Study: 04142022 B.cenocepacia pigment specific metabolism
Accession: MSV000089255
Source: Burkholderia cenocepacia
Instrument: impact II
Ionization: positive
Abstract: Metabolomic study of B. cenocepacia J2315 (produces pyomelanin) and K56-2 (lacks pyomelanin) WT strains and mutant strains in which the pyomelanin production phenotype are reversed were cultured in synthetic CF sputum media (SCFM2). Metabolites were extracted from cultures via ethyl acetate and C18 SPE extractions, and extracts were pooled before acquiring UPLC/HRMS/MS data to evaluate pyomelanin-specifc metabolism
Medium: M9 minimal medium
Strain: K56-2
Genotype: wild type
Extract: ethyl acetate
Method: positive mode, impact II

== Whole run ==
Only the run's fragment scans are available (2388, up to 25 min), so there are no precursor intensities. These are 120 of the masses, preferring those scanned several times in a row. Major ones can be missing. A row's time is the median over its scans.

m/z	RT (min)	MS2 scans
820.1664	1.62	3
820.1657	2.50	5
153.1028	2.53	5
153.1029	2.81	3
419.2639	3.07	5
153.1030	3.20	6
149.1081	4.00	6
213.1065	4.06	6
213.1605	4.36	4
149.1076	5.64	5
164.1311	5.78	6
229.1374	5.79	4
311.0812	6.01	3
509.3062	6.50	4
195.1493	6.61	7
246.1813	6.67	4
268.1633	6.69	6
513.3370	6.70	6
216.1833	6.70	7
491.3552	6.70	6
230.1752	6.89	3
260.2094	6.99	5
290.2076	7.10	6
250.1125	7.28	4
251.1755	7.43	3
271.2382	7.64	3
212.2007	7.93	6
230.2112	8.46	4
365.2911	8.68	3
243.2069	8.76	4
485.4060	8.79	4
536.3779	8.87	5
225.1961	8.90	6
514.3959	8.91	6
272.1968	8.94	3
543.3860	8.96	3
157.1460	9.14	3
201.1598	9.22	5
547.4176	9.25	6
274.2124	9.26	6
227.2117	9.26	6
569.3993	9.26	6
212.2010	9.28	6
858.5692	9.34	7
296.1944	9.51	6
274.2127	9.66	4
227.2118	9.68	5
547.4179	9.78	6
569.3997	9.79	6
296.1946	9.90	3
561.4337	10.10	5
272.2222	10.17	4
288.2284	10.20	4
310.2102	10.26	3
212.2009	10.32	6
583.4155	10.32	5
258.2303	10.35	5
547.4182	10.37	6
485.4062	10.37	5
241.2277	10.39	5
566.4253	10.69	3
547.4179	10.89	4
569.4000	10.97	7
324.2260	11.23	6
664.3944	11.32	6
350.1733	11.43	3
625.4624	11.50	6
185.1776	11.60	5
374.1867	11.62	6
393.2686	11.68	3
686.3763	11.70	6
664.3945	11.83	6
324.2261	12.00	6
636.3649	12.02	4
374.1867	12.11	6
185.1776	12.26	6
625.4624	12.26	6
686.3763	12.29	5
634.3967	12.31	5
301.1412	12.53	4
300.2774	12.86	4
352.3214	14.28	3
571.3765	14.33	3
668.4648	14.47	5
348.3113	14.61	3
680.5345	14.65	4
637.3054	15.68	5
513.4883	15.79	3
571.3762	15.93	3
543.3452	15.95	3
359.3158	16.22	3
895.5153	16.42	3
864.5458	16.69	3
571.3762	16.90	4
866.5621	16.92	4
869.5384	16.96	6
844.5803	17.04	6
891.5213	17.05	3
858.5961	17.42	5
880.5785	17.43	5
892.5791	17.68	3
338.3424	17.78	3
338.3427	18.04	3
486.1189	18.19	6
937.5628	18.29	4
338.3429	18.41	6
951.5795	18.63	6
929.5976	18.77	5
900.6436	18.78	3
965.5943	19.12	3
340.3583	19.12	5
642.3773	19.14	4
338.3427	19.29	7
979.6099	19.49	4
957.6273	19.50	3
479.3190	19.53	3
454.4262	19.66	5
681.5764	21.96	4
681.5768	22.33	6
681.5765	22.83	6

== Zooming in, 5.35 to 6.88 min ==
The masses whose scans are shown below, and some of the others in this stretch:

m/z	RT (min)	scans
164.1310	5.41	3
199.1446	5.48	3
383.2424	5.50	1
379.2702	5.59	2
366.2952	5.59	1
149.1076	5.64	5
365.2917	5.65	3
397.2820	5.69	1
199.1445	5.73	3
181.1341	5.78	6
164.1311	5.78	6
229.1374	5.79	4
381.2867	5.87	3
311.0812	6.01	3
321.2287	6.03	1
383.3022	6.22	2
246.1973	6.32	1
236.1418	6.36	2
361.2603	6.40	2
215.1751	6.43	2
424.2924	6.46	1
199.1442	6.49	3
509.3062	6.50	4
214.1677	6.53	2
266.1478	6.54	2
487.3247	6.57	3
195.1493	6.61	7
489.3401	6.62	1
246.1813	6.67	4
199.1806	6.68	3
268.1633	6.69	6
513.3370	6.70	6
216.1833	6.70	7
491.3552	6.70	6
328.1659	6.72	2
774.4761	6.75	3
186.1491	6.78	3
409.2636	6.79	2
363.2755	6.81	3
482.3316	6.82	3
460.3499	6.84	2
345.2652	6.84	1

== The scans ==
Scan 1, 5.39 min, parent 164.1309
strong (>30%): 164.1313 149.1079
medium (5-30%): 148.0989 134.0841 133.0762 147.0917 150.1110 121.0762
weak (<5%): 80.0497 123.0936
No formula scored well. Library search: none.

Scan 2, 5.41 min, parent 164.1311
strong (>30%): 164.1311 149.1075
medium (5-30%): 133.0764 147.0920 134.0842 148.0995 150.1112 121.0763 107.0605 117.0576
By mass alone: 107.0605 C6H7N2+. No formula scored well. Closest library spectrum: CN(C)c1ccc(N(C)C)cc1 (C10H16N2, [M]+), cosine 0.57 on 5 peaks; too weak to name it. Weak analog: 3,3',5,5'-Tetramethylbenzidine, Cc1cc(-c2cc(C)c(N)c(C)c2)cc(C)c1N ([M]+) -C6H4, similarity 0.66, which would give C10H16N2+.

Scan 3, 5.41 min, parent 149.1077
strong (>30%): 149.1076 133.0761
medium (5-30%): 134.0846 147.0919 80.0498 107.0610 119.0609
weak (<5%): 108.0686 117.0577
Composition C9H13N2+; not identified further.
Peaks:
80.0498: C5H6N+
107.0610: C6H7N2+
108.0686: C6H8N2+•
119.0609: C7H7N2+
133.0761: C8H9N2+
134.0846: C8H10N2+•
149.1076: C9H13N2+ (precursor)

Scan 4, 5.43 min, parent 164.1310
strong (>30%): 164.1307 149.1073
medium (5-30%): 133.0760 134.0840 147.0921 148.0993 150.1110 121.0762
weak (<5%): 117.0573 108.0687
Formula only (level 4): ion C10H16N2+; adduct uncertain.
Peaks:
121.0762: C7H9N2+
134.0840: C8H10N2+•
148.0993: C9H12N2+•
149.1073: C9H13N2+
164.1307: C10H16N2+ (precursor)

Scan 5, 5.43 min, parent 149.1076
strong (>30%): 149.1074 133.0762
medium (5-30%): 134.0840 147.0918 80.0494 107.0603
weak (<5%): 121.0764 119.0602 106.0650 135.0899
Composition C9H13N2+; not identified further.
Peaks:
80.0494: C5H6N+
106.0650: C7H8N+
107.0603: C6H7N2+
119.0602: C7H7N2+
121.0764: C7H9N2+
133.0762: C8H9N2+
134.0840: C8H10N2+•
149.1074: C9H13N2+ (precursor)

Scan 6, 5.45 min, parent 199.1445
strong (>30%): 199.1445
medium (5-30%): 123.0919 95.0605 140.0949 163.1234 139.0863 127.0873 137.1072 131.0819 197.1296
Ion formula probably C10H19N2O2+.
Peaks:
95.0605: C5H7N2+
123.0919: C7H11N2+
127.0873: C6H11N2O+
131.0819: C5H11N2O2+
137.1072: C8H13N2+
139.0863: C7H11N2O+
163.1234: C10H15N2+
199.1445: C10H19N2O2+ (precursor)

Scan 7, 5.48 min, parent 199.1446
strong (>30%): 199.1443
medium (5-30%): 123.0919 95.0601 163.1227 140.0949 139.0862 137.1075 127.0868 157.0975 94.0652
Ion formula probably C10H19N2O2+.
Peaks:
94.0652: C6H8N+
95.0601: C5H7N2+
123.0919: C7H11N2+
127.0868: C6H11N2O+
137.1075: C8H13N2+
139.0862: C7H11N2O+
157.0975: C7H13N2O2+
163.1227: C10H15N2+
199.1443: C10H19N2O2+ (precursor)

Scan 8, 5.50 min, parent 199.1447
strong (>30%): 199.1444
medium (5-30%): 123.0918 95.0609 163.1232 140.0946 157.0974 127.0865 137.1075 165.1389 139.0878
Ion formula probably C10H19N2O2+.
Peaks:
95.0609: C5H7N2+
123.0918: C7H11N2+
127.0865: C6H11N2O+
137.1075: C8H13N2+
157.0974: C7H13N2O2+
163.1232: C10H15N2+
199.1444: C10H19N2O2+ (precursor)

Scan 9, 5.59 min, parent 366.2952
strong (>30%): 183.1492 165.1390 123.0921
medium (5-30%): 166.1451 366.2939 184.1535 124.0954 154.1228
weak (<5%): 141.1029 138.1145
By mass alone: 165.1390 C10H17N2+, 123.0921 C7H11N2+. No formula scored well. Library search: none.

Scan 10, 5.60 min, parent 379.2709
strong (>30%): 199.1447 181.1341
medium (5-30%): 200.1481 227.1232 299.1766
Candidate ion formulas, none certain: C20H35N4O3+, score 0.14. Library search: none.

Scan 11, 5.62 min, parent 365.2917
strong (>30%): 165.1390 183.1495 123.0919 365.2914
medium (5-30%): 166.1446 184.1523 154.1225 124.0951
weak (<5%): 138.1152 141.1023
The ion at 183.1495 would be the monomer if this is a proton-bound dimer. By mass alone: 165.1390 C10H17N2+, 123.0919 C7H11N2+. Candidate ion formulas, none certain: C20H37N4O2+, score 0.44. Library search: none.

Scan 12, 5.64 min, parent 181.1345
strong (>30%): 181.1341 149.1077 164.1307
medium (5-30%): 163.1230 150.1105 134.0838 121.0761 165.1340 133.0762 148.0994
C10H17N2O+; most likely C10H16N2O as [M+H]+. No structure assigned.
Structure candidates for C10H16N2O [M+H]+, most likely first:
1-oxido-2,5-di(propan-2-yl)pyrazin-1-ium, CC(C)c1c[n+]([O-])c(C(C)C)cn1 (0.27)
other (0.73)
Peaks:
121.0761: C7H9N2+
133.0762: C8H9N2+
134.0838: C8H10N2+•
149.1077: C9H13N2+
163.1230: C10H15N2+
164.1307: C10H16N2+•
181.1341: C10H17N2O+ (precursor)

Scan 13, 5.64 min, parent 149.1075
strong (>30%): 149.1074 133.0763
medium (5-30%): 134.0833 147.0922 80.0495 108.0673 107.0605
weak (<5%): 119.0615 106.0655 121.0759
Level 3: related to the [M+H]+ ion of 2-Ethyl-3-methylpyrazine, 9CI, CCc1nccnc1C, with +C2H2 (+26.0157 Da). Formula C9H12N2, [M+H]+. Probably C2H2 more (two carbons and a double bond); the site is not known. The scaffold is a hypothesis.
Peaks:
80.0495: C5H6N+
106.0655: C7H8N+
107.0605: C6H7N2+
108.0673: C6H8N2+•
121.0759: C7H9N2+
133.0763: C8H9N2+
134.0833: C8H10N2+•
149.1074: C9H13N2+ (precursor)

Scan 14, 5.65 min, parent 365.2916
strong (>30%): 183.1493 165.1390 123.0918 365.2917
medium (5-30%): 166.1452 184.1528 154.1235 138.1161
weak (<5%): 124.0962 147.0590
The ion at 183.1493 would be the monomer if this is a proton-bound dimer. By mass alone: 165.1390 C10H17N2+, 154.1235 C9H16NO+, 123.0918 C7H11N2+. Candidate ion formulas, none certain: C20H37N4O2+, score 0.46. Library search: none.

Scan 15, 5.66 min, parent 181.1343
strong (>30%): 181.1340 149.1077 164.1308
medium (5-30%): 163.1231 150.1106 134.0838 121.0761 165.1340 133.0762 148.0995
C10H17N2O+; most likely C10H16N2O as [M+H]+. No structure assigned.
Structure candidates for C10H16N2O [M+H]+, most likely first:
1-oxido-2,5-di(propan-2-yl)pyrazin-1-ium, CC(C)c1c[n+]([O-])c(C(C)C)cn1 (0.27)
other (0.73)
Peaks:
121.0761: C7H9N2+
133.0762: C8H9N2+
134.0838: C8H10N2+•
149.1077: C9H13N2+
163.1231: C10H15N2+
164.1308: C10H16N2+•
181.1340: C10H17N2O+ (precursor)

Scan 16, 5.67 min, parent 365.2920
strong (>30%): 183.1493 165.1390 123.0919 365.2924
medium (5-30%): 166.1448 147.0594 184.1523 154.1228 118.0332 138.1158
The ion at 183.1493 would be the monomer if this is a proton-bound dimer. By mass alone: 165.1390 C10H17N2+, 123.0919 C7H11N2+. No formula scored well. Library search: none.

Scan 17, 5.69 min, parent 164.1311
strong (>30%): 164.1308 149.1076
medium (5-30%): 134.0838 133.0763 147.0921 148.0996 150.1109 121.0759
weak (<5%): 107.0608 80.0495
By mass alone: 121.0759 C7H9N2+. No formula scored well. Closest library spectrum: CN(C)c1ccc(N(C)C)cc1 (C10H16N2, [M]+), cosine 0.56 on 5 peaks; too weak to name it. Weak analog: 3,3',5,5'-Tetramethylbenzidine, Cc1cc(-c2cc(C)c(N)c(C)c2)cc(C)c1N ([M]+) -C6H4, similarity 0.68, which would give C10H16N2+.

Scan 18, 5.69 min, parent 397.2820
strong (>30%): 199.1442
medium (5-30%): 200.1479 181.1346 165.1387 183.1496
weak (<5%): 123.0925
Ion formula probably C20H37N4O4+.
Peaks:
123.0925: C7H11N2+
165.1387: C10H17N2+
181.1346: C10H17N2O+
183.1496: C10H19N2O+
199.1442: C10H19N2O2+

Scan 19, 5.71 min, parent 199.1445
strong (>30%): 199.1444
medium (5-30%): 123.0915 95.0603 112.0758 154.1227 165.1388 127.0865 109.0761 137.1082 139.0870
C10H19N2O2+; most likely C10H18N2O2 as [M+H]+. No structure assigned.
Peaks:
95.0603: C5H7N2+
109.0761: C6H9N2+
112.0758: C6H10NO+
123.0915: C7H11N2+
127.0865: C6H11N2O+
137.1082: C8H13N2+
139.0870: C7H11N2O+
154.1227: C9H16NO+
199.1444: C10H19N2O2+ (precursor)

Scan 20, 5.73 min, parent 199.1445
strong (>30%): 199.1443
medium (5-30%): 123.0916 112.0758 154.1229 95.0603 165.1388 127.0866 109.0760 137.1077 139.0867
C10H19N2O2+; most likely C10H18N2O2 as [M+H]+. No structure assigned.
Peaks:
95.0603: C5H7N2+
109.0760: C6H9N2+
112.0758: C6H10NO+
123.0916: C7H11N2+
127.0866: C6H11N2O+
137.1077: C8H13N2+
139.0867: C7H11N2O+
154.1229: C9H16NO+
199.1443: C10H19N2O2+ (precursor)

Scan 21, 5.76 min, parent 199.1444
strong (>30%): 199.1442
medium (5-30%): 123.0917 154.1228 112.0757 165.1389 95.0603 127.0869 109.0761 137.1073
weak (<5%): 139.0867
Ion formula probably C10H19N2O2+.
Peaks:
95.0603: C5H7N2+
109.0761: C6H9N2+
112.0757: C6H10NO+
123.0917: C7H11N2+
127.0869: C6H11N2O+
137.1073: C8H13N2+
139.0867: C7H11N2O+
154.1228: C9H16NO+
199.1442: C10H19N2O2+ (precursor)

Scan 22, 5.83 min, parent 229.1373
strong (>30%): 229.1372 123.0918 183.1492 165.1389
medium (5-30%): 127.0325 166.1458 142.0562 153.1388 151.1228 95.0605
Candidate ion formulas, none certain: C11H21N2OS+, score 0.56. Top candidate: [M+H]+ of C11H20N2OS. If C11H21N2OS+: fragment formulas: 183.1492 C10H19N2O+, 165.1389 C10H17N2+, 153.1388 C9H17N2+, 151.1228 C9H15N2+, 127.0325 C5H7N2S+, 123.0918 C7H11N2+, 95.0605 C5H7N2+. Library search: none.

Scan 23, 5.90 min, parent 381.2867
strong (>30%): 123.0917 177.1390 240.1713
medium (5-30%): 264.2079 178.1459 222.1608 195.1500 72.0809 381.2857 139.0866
Ion formula probably C20H37N4O3+.
Peaks:
72.0809: C4H10N+
123.0917: C7H11N2+
139.0866: C7H11N2O+
177.1390: C11H17N2+
178.1459: C11H18N2+•
195.1500: C11H19N2O+
222.1608: C12H20N3O+
240.1713: C12H22N3O2+
264.2079: C15H26N3O+
381.2857: C20H37N4O3+ (precursor)

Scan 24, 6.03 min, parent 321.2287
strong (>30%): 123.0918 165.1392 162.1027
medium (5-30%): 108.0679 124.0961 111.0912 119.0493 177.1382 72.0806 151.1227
C17H29N4O2+; most likely C17H28N4O2 as [M+H]+. No structure assigned.
Peaks:
72.0806: C4H10N+
108.0679: C6H8N2+•
111.0912: C6H11N2+
119.0493: C8H7O+
123.0918: C7H11N2+
151.1227: C9H15N2+
162.1027: C9H12N3+
165.1392: C10H17N2+
177.1382: C11H17N2+

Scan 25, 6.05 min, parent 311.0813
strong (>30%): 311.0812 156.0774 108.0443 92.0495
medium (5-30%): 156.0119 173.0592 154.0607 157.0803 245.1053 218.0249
C12H14N4O4S, seen as [M+H]+. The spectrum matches Sulfadimethoxine, COc1cc(NS(=O)(=O)c2ccc(N)cc2)nc(OC)n1 (MSI level 2). Ambiguous: Sulfadoxine (COc1ncnc(NS(=O)(=O)c2ccc(N)cc2)c1OC) fits too.
Peaks:
92.0495: C6H6N+
108.0443: C6H6NO+
154.0607: C6H8N3O2+
156.0119: C6H6NO2S+
156.0774: C6H10N3O2+
311.0812: C12H15N4O4S+ (precursor)

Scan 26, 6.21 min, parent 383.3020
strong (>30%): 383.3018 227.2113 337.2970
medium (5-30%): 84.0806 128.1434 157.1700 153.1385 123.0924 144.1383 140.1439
Ion formula probably C20H39N4O3+.
Peaks:
84.0806: C5H10N+
123.0924: C7H11N2+
128.1434: C8H18N+
140.1439: C9H18N+
144.1383: C8H18NO+
153.1385: C9H17N2+
157.1700: C9H21N2+
227.2113: C13H27N2O+
337.2970: C19H37N4O+
383.3018: C20H39N4O3+ (precursor)

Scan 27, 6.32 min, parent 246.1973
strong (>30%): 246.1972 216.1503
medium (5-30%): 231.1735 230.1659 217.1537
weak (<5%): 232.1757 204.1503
Ion formula probably C15H24N3+.
Peaks:
204.1503: C12H18N3+
216.1503: C13H18N3+
230.1659: C14H20N3+
231.1735: C14H21N3+•
246.1972: C15H24N3+ (precursor)

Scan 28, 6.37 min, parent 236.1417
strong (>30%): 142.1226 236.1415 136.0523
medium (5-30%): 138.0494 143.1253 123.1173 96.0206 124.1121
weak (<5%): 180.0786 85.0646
By mass alone: 123.1173 C9H15+. No formula scored well. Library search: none.

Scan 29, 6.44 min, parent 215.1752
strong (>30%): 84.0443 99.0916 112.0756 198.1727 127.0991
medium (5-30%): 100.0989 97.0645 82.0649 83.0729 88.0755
C11H23N2O2+; most likely C11H22N2O2 as [M+H]+. No structure assigned.
Peaks:
82.0649: C5H8N+
84.0443: C4H6NO+
88.0755: C4H10NO+
97.0645: C6H9O+
99.0916: C5H11N2+
112.0756: C6H10NO+

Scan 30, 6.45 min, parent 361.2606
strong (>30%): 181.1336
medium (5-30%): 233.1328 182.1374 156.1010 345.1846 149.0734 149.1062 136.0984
Ion formula probably C20H33N4O2+.
Peaks:
149.1062: C9H13N2+
156.1010: C8H14NO2+
181.1336: C10H17N2O+

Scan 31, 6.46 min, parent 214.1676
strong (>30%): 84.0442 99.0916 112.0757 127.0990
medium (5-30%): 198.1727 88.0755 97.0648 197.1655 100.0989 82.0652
By mass alone: 99.0916 C5H11N2+. Candidate ion formulas, none certain: C9H20N5O+, score 0.10. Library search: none.

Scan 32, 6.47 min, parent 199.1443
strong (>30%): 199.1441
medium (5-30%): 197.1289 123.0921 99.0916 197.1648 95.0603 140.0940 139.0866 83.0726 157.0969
Composition C10H19N2O2+; not identified further.
Peaks:
95.0603: C5H7N2+
99.0916: C5H11N2+
123.0921: C7H11N2+
139.0866: C7H11N2O+
157.0969: C7H13N2O2+
199.1441: C10H19N2O2+ (precursor)

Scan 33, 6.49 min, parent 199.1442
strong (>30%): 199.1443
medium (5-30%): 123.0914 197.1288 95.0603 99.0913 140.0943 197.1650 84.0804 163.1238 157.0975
Ion formula probably C10H19N2O2+.
Peaks:
84.0804: C5H10N+
95.0603: C5H7N2+
99.0913: C5H11N2+
123.0914: C7H11N2+
157.0975: C7H13N2O2+
163.1238: C10H15N2+
199.1443: C10H19N2O2+ (precursor)

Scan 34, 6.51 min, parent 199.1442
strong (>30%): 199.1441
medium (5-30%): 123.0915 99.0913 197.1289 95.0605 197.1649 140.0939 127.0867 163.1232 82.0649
Composition C10H19N2O2+; not identified further.
Peaks:
82.0649: C5H8N+
95.0605: C5H7N2+
99.0913: C5H11N2+
123.0915: C7H11N2+
127.0867: C6H11N2O+
163.1232: C10H15N2+
199.1441: C10H19N2O2+ (precursor)

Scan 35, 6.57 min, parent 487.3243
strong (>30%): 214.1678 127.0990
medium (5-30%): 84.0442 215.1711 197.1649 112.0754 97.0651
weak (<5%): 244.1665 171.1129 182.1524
By mass alone: 97.0651 C6H9O+, 84.0442 C4H6NO+. No formula scored well. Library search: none.

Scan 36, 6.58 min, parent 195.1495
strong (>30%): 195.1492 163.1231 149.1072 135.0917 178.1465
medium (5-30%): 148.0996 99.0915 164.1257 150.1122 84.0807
Composition C11H19N2O+; not identified further.
Peaks:
84.0807: C5H10N+
99.0915: C5H11N2+
135.0917: C8H11N2+
148.0996: C9H12N2+•
149.1072: C9H13N2+
163.1231: C10H15N2+
178.1465: C11H18N2+•
195.1492: C11H19N2O+ (precursor)

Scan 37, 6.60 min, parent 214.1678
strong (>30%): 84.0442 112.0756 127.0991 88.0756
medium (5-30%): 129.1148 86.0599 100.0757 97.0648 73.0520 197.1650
No formula scored well. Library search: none.

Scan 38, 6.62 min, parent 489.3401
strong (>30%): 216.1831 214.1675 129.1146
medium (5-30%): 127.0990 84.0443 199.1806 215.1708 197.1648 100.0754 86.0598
By mass alone: 86.0598 C4H8NO+, 84.0443 C4H6NO+. No formula scored well. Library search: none.

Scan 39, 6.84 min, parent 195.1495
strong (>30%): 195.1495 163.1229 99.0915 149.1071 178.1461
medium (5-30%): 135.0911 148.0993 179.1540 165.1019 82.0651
Composition C11H19N2O+; not identified further.
Peaks:
82.0651: C5H8N+
99.0915: C5H11N2+
135.0911: C8H11N2+
148.0993: C9H12N2+•
149.1071: C9H13N2+
163.1229: C10H15N2+
165.1019: C9H13N2O+
178.1461: C11H18N2+•
195.1495: C11H19N2O+ (precursor)

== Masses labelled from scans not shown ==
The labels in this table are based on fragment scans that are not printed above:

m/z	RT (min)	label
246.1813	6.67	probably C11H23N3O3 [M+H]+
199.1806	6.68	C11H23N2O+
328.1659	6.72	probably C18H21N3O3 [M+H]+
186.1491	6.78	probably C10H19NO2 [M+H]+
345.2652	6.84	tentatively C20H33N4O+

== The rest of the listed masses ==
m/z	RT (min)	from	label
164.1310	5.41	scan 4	C10H16N2+
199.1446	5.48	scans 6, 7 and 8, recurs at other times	tentatively C10H19N2O2+ (perhaps background, or a peak's tail)
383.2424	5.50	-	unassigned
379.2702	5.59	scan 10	unassigned
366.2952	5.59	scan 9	unassigned
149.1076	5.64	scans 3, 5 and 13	probably C9H12N2 [M+H]+
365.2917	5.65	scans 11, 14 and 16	unassigned
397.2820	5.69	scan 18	tentatively C20H37N4O4+
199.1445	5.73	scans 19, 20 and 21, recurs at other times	probably C10H18N2O2 [M+H]+ (perhaps background, or a peak's tail)
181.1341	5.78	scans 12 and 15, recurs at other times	probably C10H16N2O [M+H]+ (perhaps background, or a peak's tail)
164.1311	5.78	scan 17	unassigned
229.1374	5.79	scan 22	unassigned
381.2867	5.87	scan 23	tentatively C20H37N4O3+
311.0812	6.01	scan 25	putatively Sulfadimethoxine or an isomer, C12H14N4O4S [M+H]+, often an added standard
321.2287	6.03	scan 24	probably C17H28N4O2 [M+H]+
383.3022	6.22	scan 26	tentatively C20H39N4O3+
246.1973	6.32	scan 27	tentatively C15H24N3+
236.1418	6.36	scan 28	unassigned
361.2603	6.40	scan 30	tentatively C20H33N4O2+
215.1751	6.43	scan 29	probably C11H22N2O2 [M+H]+
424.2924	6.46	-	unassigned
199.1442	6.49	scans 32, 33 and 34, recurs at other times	C10H19N2O2+ (perhaps background, or a peak's tail)
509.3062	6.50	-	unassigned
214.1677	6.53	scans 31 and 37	unassigned
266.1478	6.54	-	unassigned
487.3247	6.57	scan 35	unassigned
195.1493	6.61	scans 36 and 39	C11H19N2O+
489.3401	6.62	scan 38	unassigned
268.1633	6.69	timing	probably [M+Na]+ of the molecule that gives 246.1813 (C11H23N3O3)
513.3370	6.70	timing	probably [2M+Na]+ of the molecule that gives 246.1813 (C11H23N3O3)
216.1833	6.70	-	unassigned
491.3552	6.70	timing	probably [2M+H]+ of the molecule that gives 246.1813 (C11H23N3O3)
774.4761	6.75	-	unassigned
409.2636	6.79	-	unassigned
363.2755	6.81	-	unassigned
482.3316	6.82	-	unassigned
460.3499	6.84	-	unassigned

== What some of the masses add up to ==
- At 6.67 min, 4 masses probably come from one molecule, C11H23N3O3: 246.1813 [M+H]+, 268.1633 [M+Na]+, 491.3552 [2M+H]+ and 513.3370 [2M+Na]+.